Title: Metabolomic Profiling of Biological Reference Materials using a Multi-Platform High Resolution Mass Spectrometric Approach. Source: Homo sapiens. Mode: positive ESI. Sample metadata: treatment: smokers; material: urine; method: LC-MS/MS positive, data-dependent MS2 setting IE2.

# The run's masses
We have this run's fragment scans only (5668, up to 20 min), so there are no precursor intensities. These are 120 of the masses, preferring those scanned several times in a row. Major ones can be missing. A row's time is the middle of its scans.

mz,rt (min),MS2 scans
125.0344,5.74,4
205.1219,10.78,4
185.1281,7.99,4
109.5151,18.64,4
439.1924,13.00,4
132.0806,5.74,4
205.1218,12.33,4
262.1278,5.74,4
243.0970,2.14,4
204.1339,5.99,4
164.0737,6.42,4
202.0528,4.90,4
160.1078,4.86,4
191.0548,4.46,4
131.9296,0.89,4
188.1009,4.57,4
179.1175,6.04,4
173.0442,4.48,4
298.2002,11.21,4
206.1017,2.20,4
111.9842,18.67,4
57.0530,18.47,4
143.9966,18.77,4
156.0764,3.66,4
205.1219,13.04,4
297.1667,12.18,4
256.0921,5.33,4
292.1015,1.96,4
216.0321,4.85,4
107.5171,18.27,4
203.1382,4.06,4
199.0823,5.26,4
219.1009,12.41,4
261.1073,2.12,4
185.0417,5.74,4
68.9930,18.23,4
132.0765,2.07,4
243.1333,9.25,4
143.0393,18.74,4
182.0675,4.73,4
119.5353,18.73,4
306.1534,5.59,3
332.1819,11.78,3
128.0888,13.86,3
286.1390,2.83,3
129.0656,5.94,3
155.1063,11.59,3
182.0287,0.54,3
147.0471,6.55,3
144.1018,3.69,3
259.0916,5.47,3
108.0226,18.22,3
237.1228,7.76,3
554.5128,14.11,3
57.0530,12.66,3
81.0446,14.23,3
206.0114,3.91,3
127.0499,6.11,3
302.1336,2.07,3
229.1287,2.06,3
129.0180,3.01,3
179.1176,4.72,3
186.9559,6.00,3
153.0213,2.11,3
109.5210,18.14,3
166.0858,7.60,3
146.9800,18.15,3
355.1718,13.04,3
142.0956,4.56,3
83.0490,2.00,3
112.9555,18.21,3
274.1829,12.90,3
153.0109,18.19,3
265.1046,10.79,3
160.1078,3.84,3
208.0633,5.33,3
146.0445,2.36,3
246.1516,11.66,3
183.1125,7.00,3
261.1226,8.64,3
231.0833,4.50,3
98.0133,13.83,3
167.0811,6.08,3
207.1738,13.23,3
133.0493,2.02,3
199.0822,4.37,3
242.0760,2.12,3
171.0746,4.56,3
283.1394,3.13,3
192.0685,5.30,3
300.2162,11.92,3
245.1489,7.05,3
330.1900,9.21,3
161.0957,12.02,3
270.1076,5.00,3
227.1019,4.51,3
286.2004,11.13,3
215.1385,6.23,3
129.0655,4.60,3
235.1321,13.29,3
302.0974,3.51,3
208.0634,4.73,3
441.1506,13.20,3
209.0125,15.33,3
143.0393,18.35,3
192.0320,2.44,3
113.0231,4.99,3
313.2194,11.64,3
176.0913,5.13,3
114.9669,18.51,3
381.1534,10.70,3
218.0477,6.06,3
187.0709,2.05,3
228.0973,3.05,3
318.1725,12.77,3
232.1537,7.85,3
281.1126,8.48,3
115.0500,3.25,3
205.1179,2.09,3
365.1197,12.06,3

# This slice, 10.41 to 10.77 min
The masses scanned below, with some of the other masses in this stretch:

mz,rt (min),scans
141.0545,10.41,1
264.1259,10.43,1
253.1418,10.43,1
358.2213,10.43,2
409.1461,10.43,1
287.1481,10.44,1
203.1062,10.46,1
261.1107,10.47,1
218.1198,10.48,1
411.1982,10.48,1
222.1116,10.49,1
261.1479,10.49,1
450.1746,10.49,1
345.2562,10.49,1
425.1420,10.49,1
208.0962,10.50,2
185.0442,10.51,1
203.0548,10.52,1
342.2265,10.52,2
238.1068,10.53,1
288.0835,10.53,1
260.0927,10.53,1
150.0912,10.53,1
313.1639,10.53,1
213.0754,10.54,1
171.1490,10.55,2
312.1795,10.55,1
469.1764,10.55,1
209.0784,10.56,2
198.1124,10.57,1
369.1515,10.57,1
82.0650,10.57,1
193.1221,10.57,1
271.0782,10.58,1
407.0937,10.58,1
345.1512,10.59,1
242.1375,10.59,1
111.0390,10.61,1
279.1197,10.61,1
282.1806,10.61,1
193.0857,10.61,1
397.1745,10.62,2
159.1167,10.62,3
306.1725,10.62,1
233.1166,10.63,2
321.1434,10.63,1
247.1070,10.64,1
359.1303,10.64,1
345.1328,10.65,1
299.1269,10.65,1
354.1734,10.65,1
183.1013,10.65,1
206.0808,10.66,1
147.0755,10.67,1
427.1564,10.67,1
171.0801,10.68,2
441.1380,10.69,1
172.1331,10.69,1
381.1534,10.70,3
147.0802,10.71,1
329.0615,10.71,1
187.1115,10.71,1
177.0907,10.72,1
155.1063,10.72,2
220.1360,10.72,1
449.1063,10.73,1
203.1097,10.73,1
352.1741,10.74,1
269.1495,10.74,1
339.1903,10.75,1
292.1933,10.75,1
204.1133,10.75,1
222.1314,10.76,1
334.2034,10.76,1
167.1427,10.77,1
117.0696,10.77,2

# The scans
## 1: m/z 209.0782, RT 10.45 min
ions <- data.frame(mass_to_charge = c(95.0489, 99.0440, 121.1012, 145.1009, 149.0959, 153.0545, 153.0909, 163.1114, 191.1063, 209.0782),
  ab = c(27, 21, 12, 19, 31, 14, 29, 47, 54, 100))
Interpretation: Ion formula probably C9H14NaO4+.

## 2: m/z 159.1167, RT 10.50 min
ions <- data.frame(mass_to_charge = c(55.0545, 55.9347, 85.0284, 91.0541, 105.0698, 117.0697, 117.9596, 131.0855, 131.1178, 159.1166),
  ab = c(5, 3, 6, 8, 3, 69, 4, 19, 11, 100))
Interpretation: Ion formula C12H15+; adduct and structure open.
Annotated peaks:
55.0545 C4H7+
91.0541 C7H7+ loss of C5H8
105.0698 C8H9+ loss of C4H6
117.0697 C9H9+ loss of C3H6
131.0855 C10H11+ loss of C2H4
159.1166 C12H15+ precursor
Chance of each structure for C12H16O [M+H-H2O]+:
2,2,3-trimethyl-1,3-dihydroinden-1-ol, CC1c2ccccc2C(O)C1(C)C (3%)
4,4-dimethyl-2,3-dihydro-1H-naphthalen-1-ol, CC1(C)CCC(O)c2ccccc21 (3%)
7-methyl-6,7,8,9-tetrahydro-5H-benzo[7]annulen-5-ol, CC1CCc2ccccc2C(O)C1 (3%)
1,2-dimethyl-3,4-dihydro-2H-naphthalen-1-ol, CC1CCc2ccccc2C1(C)O (3%)
something else (88%)

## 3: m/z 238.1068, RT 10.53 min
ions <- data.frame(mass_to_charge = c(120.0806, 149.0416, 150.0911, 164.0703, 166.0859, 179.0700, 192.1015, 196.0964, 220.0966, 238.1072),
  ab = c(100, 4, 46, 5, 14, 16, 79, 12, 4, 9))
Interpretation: C12H16NO4+; most likely C12H15NO4 as [M+H]+. No structure assigned. Likely class: Carboxylic acids and derivatives.
Annotated peaks:
120.0806 C8H10N+
150.0911 C9H12NO+ loss of C3H4O3
164.0703 C9H10NO2+ loss of C3H6O2
166.0859 C9H12NO2+ loss of C3H4O2
179.0700 C10H11O3+ loss of C2H5NO
192.1015 C11H14NO2+ loss of CH2O2
196.0964 C10H14NO3+ loss of C2H2O
220.0966 C12H14NO3+ loss of H2O
238.1072 C12H16NO4+ precursor
Chance of each structure for C12H15NO4 [M+H]+:
N-lactoyl-phenylalanine, CC(O)C(=O)NC(Cc1ccccc1)C(=O)O (21%)
something else (79%)

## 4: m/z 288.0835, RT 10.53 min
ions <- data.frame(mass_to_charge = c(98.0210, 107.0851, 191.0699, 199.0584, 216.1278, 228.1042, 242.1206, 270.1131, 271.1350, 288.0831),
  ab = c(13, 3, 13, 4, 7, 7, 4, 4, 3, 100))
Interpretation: C13H15NNaO5+; most likely C13H15NO5 as [M+Na]+. No structure assigned.
Annotated peaks:
98.0210 C2H5NNaO2+
107.0851 C8H11+
191.0699 C11H11O3+ loss of C2H4NNaO2
199.0584 C7H12NaO5+ loss of C6H3N
288.0831 C13H15NNaO5+ precursor
Chance of each structure for C13H15NO5 [M+Na]+:
COc1ccc(C=CC(=O)NCC(=O)O)cc1OC (in silico) (12%)
COc1ccc(OC)c(C=CC(=O)NCC(=O)O)c1 (7%)
something else (81%)

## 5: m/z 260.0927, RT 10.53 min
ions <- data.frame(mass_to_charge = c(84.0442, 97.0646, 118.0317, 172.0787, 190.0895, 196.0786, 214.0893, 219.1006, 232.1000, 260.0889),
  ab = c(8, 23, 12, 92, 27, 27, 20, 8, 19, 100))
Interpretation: By mass alone: 97.0646 C6H9O+, 84.0442 C4H6NO+.

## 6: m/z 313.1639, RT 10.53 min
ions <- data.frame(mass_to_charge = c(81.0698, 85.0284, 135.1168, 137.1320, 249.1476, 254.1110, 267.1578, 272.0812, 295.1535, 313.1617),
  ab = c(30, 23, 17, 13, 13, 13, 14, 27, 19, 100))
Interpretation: Precursor loses H2O to 295.1535, CH2O2 to 267.1578, CH2O2 + H2O to 249.1476, C6H8O6 to 137.1320. By mass alone: 137.1320 C10H17+, 135.1168 C10H15+, 85.0284 C4H5O2+, 81.0698 C6H9+.

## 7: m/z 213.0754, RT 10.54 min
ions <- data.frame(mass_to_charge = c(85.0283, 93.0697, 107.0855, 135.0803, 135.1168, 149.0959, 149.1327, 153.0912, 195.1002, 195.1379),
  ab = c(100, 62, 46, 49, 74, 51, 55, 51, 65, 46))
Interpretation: Ion formula probably C10H13O5+.
Annotated peaks:
85.0283 C4H5O2+
93.0697 C7H9+
107.0855 C8H11+
135.0803 C9H11O+ loss of CH2O4

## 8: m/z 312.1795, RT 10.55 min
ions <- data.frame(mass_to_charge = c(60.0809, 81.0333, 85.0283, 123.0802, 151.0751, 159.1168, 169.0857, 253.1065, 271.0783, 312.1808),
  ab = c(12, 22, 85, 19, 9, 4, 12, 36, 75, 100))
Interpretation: C16H26NO5+; most likely C16H25NO5 as [M+H]+. No structure assigned.
Annotated peaks:
60.0809 C3H10N+
81.0333 C5H5O+
85.0283 C4H5O2+
123.0802 C8H11O+
151.0751 C9H11O2+
159.1168 C12H15+
169.0857 C9H13O3+
253.1065 C13H17O5+ loss of C3H9N
312.1808 C16H26NO5+ precursor

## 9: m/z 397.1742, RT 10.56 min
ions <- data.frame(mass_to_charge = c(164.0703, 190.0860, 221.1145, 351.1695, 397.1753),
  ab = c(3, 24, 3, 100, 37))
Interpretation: Formula C22H24N2O5, ion [M+H]+. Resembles Benazeprilat (O=C(O)CN1C(=O)C(NC(CCc2ccccc2)C(=O)O)CCc2ccccc21) but not peak for peak; possibly an isomer.
Annotated peaks:
164.0703 C9H10NO2+
190.0860 C11H12NO2+
351.1695 C21H23N2O3+ loss of CH2O2
397.1753 C22H25N2O5+ precursor

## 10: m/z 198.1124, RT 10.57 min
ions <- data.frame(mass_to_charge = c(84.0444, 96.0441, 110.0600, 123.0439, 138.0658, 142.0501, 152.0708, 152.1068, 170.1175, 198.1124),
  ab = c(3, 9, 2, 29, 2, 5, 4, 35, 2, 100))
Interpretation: Ion formula C10H16NO3+; adduct and structure open.
Annotated peaks:
84.0444 C4H6NO+
96.0441 C5H6NO+
110.0600 C6H8NO+ loss of C4H8O2
123.0439 C7H7O2+ loss of C3H9NO
142.0501 C6H8NO3+ loss of C4H8
152.0708 C8H10NO2+ loss of C2H6O
152.1068 C9H14NO+ loss of CH2O2
170.1175 C9H16NO2+ loss of CO
198.1124 C10H16NO3+ precursor

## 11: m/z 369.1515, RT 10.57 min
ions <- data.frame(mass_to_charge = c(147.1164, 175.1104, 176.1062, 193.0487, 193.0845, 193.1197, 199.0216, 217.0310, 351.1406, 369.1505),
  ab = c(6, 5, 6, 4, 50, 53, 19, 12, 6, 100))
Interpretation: C16H26NaO8+; most likely C16H26O8 as [M+Na]+. No structure assigned.
Annotated peaks:
147.1164 C11H15+
193.0487 C10H9O4+
193.1197 C10H18NaO2+
199.0216 C6H8NaO6+
217.0310 C6H10NaO7+
351.1406 C16H24NaO7+ loss of H2O
369.1505 C16H26NaO8+ precursor

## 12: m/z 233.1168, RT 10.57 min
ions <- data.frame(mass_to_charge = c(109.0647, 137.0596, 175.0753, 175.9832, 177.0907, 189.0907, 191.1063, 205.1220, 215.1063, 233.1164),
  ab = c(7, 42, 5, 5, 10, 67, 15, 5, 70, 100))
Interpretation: Ion formula C14H17O3+; adduct and structure open.
Annotated peaks:
109.0647 C7H9O+
137.0596 C8H9O2+ loss of C6H8O
175.0753 C11H11O2+ loss of C3H6O
177.0907 C11H13O2+ loss of C3H4O
189.0907 C12H13O2+ loss of C2H4O
191.1063 C12H15O2+ loss of C2H2O
205.1220 C13H17O2+ loss of CO
215.1063 C14H15O2+ loss of H2O
233.1164 C14H17O3+ precursor

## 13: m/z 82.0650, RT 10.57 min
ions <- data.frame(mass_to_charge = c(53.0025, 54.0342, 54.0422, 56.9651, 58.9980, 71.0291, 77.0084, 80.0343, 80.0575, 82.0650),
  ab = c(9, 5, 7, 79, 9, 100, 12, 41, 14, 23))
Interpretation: Ion formula C5H8N+; adduct and structure open. Another ion of the same compound would help confirm this. Some main peaks are unassigned, so the spectrum may be mixed.

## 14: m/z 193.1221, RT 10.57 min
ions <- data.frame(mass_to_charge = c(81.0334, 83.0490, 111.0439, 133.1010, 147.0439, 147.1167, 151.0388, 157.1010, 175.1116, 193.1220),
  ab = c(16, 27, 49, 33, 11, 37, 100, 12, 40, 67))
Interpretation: Ion formula C12H17O2+; adduct and structure open.
Annotated peaks:
81.0334 C5H5O+
83.0490 C5H7O+
111.0439 C6H7O2+ loss of C6H10
133.1010 C10H13+ loss of C2H4O2
147.1167 C11H15+ loss of CH2O2
157.1010 C12H13+ loss of 2 H2O
175.1116 C12H15O+ loss of H2O
193.1220 C12H17O2+ precursor

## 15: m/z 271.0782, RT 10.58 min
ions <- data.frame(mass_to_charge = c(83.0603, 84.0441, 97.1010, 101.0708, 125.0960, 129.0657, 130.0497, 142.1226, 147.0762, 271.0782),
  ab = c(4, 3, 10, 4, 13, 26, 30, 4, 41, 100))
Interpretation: Ion formula C10H16NaO7+; adduct and structure open. This scan alone may not settle the call.

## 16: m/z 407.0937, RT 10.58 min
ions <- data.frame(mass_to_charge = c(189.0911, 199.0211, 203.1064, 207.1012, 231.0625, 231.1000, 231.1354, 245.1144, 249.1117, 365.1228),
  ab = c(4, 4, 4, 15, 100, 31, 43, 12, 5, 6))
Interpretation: C17H20NaO10+; most likely C17H20O10 as [M+Na]+. No structure assigned. Another ion of the same compound would help confirm this.
Annotated peaks:
199.0211 C6H8NaO6+
203.1064 C13H15O2+
207.1012 C12H15O3+
231.0625 C11H12NaO4+
245.1144 C13H18NaO3+
249.1117 C14H17O4+

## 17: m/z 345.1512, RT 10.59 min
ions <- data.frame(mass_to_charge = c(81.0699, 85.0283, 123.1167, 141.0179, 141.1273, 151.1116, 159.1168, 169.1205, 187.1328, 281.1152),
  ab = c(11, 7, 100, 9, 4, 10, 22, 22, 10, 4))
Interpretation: Precursor loses C6H8O6 to 169.1205. By mass alone: 159.1168 C12H15+, 151.1116 C10H15O+, 141.0179 C6H5O4+, 123.1167 C9H15+, 85.0283 C4H5O2+, 81.0699 C6H9+. Ranked ion formulas (unconfirmed): C14H26NaO8+, score 0.25.

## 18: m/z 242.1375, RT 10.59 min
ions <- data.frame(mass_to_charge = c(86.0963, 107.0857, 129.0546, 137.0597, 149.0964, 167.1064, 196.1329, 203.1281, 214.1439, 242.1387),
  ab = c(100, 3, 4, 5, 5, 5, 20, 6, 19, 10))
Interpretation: Ion formula probably C12H20NO4+. Likely class: Carboxylic acids and derivatives.
Annotated peaks:
86.0963 C5H12N+
137.0597 C8H9O2+
149.0964 C10H13O+ loss of C2H7NO3
167.1064 C10H15O2+ loss of C2H5NO2
196.1329 C11H18NO2+ loss of CH2O2
203.1281 C10H19O4+ loss of C2HN
214.1439 C11H20NO3+ loss of CO
242.1387 C12H20NO4+ precursor

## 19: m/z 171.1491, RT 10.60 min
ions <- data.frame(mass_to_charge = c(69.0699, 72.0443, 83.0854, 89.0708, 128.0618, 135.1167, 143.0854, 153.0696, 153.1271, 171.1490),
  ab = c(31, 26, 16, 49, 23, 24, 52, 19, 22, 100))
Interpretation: C9H19N2O+; most likely C9H18N2O as [M+H]+. No structure assigned.
Annotated peaks:
69.0699 C5H9+
72.0443 C3H6NO+ loss of C6H13N
83.0854 C6H11+ loss of C3H8N2O
89.0708 C3H9N2O+ loss of C6H10
171.1490 C9H19N2O+ precursor
Chance of each structure for C9H18N2O [M+H]+:
3-Cyclohexyl-1,1-dimethylurea, CN(C)C(=O)NC1CCCCC1 (30%)
something else (70%)

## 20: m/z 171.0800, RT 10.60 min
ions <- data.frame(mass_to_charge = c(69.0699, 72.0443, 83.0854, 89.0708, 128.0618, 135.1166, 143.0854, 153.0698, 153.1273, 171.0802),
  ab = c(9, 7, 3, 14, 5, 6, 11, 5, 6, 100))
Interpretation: Ion formula probably C12H11O+.

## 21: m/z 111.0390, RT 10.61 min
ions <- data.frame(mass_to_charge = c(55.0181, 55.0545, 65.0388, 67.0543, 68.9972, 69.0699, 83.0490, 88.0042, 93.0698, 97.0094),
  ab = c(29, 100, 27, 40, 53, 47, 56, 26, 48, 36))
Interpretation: No annotation.

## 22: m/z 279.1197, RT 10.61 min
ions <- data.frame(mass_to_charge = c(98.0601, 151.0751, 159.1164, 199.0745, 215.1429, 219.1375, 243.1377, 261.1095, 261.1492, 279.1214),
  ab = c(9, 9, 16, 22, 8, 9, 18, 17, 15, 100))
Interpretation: Ion formula probably C13H20NaO5+.

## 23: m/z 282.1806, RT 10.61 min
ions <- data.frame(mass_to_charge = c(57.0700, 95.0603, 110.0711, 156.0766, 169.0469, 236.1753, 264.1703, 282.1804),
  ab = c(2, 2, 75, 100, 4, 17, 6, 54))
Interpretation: C14H23N3O3, [M+H]+, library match (level 2). SMILES CCCCCCCC(=O)NC(Cc1c[nH]cn1)C(=O)O.
Annotated peaks:
95.0603 C5H7N2+
110.0711 C5H8N3+ histidine immonium
156.0766 C6H10N3O2+ (piece *NC(Cc1c[nH]cn1)C(=O)O)
236.1753 C13H22N3O+ loss of CH2O2
264.1703 C14H22N3O2+ loss of H2O
282.1804 C14H24N3O3+ precursor

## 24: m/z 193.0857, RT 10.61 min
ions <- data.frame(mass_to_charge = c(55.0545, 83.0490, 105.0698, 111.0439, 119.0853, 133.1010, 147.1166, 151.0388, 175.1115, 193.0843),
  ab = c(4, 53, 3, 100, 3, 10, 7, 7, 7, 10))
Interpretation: Ion formula C11H13O3+; adduct and structure open.
Annotated peaks:
55.0545 C4H7+
83.0490 C5H7O+
111.0439 C6H7O2+ loss of C5H6O
151.0388 C8H7O3+ loss of C3H6
193.0843 C11H13O3+ precursor

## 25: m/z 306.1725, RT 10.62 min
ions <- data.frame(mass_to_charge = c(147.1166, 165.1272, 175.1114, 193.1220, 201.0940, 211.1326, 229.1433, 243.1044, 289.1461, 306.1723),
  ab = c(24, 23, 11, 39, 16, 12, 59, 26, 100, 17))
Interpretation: Precursor loses NH3 to 289.1461. Ranked ion formulas (unconfirmed): C14H28NO4S+, score 0.88. Assuming C14H28NO4S+: fragment formulas: 289.1461 C14H25O4S+, 243.1044 C12H19O3S+, 229.1433 C12H21O4+, 211.1326 C12H19O3+, 201.0940 C10H17O2S+, 193.1220 C12H17O2+, 175.1114 C12H15O+, 165.1272 C11H17O+, 147.1166 C11H15+.

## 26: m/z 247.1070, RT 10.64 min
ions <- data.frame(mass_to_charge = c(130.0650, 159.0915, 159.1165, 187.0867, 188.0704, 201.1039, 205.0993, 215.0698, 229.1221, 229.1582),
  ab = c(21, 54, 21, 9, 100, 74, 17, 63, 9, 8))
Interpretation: Likely N-Acetyltryptophan, CC(=O)NC(Cc1c[nH]c2ccccc12)C(=O)O (C13H14N2O3, [M+H]+).
Annotated peaks:
130.0650 C9H8N+ indolylmethyl (quinolinium)
159.0915 C10H11N2+ tryptophan immonium
159.1165 C12H15+ loss of CN2O3
187.0867 C11H11N2O+ loss of C2H4O2
188.0704 C11H10NO2+ (piece *C(Cc1c[nH]c2ccccc12)C(=O)O)
Chance of each structure for C13H14N2O3 [M+H]+:
N-Acetyltryptophan, CC(=O)NC(Cc1c[nH]c2ccccc12)C(=O)O (83%)
something else (17%)

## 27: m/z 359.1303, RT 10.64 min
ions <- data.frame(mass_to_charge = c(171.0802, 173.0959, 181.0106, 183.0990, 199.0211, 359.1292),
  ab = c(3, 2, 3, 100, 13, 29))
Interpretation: C14H24NaO9+; most likely C14H24O9 as [M+Na]+. No structure assigned.
Annotated peaks:
183.0990 C8H16NaO3+
199.0211 C6H8NaO6+
359.1292 C14H24NaO9+ precursor

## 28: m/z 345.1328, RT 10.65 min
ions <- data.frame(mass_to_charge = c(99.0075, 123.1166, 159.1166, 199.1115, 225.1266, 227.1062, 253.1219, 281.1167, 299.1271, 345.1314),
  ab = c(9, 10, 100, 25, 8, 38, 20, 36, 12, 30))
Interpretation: Ion formula C19H21O6+; adduct and structure open.
Annotated peaks:
99.0075 C4H3O3+
123.1166 C9H15+
159.1166 C12H15+
199.1115 C14H15O+
225.1266 C16H17O+
227.1062 C15H15O2+
253.1219 C17H17O2+ loss of C2H4O4
281.1167 C18H17O3+ loss of CH2O2 + H2O
299.1271 C18H19O4+ loss of CH2O2
345.1314 C19H21O6+ precursor

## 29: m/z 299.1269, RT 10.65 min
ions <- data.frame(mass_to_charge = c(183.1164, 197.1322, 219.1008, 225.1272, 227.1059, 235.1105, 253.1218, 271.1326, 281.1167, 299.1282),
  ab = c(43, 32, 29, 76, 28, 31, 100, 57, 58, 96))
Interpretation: Ion formula C18H19O4+; adduct and structure open.
Annotated peaks:
183.1164 C14H15+
197.1322 C15H17+
219.1008 C13H15O3+ loss of C5H4O
225.1272 C16H17O+ loss of C2H2O3
227.1059 C15H15O2+ loss of C3H4O2
235.1105 C17H15O+ loss of CH2O2 + H2O
253.1218 C17H17O2+ loss of CH2O2
271.1326 C17H19O3+ loss of CO
281.1167 C18H17O3+ loss of H2O
299.1282 C18H19O4+ precursor
Chance of each structure for C18H20O5 [M+H-H2O]+:
Lentinellic acid, CC1(C)CC2C3OC(=O)C(C(=O)O)=CC3=C3C(=O)CC3(C)C2C1 (21%)
something else (79%)

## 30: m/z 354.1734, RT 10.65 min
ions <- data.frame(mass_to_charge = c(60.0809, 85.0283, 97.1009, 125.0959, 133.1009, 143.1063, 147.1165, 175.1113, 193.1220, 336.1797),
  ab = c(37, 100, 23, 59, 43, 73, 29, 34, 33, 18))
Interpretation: Ion formula probably C14H28NO9+. Another ion of the same compound would help confirm this.
Annotated peaks:
85.0283 C4H5O2+
97.1009 C7H13+
125.0959 C8H13O+
133.1009 C10H13+
143.1063 C8H15O2+
147.1165 C11H15+
175.1113 C12H15O+
193.1220 C12H17O2+

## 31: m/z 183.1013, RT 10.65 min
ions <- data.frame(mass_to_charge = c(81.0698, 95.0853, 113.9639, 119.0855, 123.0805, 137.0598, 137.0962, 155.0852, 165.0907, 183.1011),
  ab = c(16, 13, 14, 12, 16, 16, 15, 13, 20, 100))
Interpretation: Ion formula C10H15O3+; adduct and structure open.
Annotated peaks:
81.0698 C6H9+
95.0853 C7H11+ loss of C3H4O3
119.0855 C9H11+ loss of CH2O2 + H2O
123.0805 C8H11O+ loss of C2H4O2
137.0598 C8H9O2+ loss of C2H6O
137.0962 C9H13O+ loss of CH2O2
165.0907 C10H13O2+ loss of H2O
183.1011 C10H15O3+ precursor

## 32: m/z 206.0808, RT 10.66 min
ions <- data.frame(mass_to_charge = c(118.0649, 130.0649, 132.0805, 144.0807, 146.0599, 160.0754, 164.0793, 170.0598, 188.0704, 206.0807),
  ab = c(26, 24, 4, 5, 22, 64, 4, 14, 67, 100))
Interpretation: Neutral formula C11H11NO3 ([M+H]+); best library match Indolelactic acid, SMILES C(O)(Cc1c[nH]c2ccccc12)C(=O)O. Class: Organoheterocyclic compounds > Indoles and derivatives.
Annotated peaks:
118.0649 C8H8N+ (piece *c1c[nH]c2ccccc12)
130.0649 C9H8N+ indolylmethyl (quinolinium)
132.0805 C9H10N+ (piece *Cc1c[nH]c2ccccc12)
144.0807 C10H10N+ loss of CH2O3
146.0599 C9H8NO+ loss of C2H4O2
160.0754 C10H10NO+ loss of CH2O2
170.0598 C11H8NO+ loss of 2 H2O
188.0704 C11H10NO2+ loss of H2O
206.0807 C11H12NO3+ precursor

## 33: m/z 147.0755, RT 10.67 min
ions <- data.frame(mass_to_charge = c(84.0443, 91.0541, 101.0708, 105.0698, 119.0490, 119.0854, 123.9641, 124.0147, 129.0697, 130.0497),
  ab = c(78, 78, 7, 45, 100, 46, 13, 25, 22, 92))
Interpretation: Precursor loses NH3 to 130.0497. By mass alone: 130.0497 C5H8NO3+, 101.0708 C4H9N2O+, 84.0443 C4H6NO+. Commonly read as 84.0443 (glutamate or glutamine fragment), though other structures fit.

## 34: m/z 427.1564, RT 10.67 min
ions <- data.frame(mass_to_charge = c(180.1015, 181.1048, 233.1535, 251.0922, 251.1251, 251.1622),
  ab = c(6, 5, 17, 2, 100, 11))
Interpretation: C18H28NaO10+; most likely C18H28O10 as [M+Na]+. No structure assigned.
Annotated peaks:
233.1535 C15H21O2+
251.1251 C12H20NaO4+
251.1622 C13H24NaO3+

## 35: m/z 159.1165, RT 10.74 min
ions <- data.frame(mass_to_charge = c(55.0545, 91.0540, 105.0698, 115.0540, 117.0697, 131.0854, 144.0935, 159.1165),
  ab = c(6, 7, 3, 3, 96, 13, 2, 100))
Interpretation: Ion formula C12H15+; adduct and structure open. Possibly formed in the source.
Annotated peaks:
55.0545 C4H7+
91.0540 C7H7+ loss of C5H8
117.0697 C9H9+ loss of C3H6
131.0854 C10H11+ loss of C2H4
159.1165 C12H15+ precursor

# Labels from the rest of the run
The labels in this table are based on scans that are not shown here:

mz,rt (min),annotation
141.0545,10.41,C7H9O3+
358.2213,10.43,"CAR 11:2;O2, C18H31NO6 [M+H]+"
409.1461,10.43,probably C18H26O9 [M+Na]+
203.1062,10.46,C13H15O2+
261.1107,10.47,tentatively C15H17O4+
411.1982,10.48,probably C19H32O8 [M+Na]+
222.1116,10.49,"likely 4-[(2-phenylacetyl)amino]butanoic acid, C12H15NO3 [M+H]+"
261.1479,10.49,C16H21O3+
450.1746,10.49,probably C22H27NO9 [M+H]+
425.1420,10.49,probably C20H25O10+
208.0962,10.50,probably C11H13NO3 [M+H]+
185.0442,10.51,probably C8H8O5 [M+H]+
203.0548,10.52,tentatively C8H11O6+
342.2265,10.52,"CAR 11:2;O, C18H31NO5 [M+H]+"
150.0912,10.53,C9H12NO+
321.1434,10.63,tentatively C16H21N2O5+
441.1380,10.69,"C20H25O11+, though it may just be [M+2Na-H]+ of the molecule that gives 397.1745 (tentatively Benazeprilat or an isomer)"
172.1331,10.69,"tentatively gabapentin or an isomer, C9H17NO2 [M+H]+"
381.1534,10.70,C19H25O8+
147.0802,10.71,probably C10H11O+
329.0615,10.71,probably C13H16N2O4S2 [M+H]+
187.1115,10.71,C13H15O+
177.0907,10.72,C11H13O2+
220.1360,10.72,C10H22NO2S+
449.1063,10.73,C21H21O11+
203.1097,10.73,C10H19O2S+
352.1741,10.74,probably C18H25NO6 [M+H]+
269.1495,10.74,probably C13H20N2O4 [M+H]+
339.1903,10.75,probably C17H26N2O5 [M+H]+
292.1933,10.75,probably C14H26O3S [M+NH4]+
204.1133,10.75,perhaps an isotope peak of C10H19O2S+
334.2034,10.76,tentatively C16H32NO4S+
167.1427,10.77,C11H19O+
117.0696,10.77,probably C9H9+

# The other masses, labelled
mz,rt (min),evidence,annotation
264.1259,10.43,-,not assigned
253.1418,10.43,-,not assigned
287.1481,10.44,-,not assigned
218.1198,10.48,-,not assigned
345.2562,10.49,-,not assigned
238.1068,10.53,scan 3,probably C12H15NO4 [M+H]+
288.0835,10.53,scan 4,probably C13H15NO5 [M+Na]+
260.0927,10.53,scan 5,not assigned
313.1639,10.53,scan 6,not assigned
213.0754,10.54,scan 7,tentatively C10H13O5+
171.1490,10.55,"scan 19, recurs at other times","probably C9H18N2O [M+H]+ (perhaps background, or a peak's tail)"
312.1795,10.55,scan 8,probably C16H25NO5 [M+H]+
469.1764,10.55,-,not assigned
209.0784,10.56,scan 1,tentatively C9H14NaO4+
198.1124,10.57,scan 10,C10H16NO3+
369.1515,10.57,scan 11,probably C16H26O8 [M+Na]+
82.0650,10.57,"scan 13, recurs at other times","probably C5H8N+ (the spectrum may be mixed) (perhaps background, or a peak's tail)"
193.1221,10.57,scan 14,C12H17O2+
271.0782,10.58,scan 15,probably C10H16NaO7+
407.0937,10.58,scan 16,probably C17H20O10 [M+Na]+
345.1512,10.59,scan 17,not assigned
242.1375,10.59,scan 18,tentatively C12H20NO4+
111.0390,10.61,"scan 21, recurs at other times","not assigned (perhaps background, or a peak's tail)"
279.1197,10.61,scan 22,tentatively C13H20NaO5+
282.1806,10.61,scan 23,"putatively CCCCCCCC(=O)NC(Cc1c[nH]cn1)C(=O)O, C14H23N3O3 [M+H]+"
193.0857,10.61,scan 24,C11H13O3+
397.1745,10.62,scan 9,"tentatively Benazeprilat or an isomer, C22H24N2O5 [M+H]+"
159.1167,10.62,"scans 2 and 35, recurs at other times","C12H15+ (perhaps background, or a peak's tail)"
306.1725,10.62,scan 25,not assigned
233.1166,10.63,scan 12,C14H17O3+
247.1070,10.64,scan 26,"likely N-Acetyltryptophan, C13H14N2O3 [M+H]+"
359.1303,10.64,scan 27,probably C14H24O9 [M+Na]+
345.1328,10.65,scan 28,C19H21O6+
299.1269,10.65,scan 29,C18H19O4+
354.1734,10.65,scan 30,tentatively C14H28NO9+
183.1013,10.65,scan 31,C10H15O3+
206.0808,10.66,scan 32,"putatively Indolelactic acid, C11H11NO3 [M+H]+"
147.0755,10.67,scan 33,not assigned
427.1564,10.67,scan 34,probably C18H28O10 [M+Na]+
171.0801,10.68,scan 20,tentatively C12H11O+
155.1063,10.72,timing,probably [M+H-NH3]+ of the molecule that gives 172.1331 (tentatively gabapentin or an isomer)
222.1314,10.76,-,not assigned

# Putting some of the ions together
- At 10.69 min, 2 masses probably come from one molecule, tentatively gabapentin or an isomer (C9H17NO2): 172.1331 [M+H]+ and 155.1063 [M+H-NH3]+.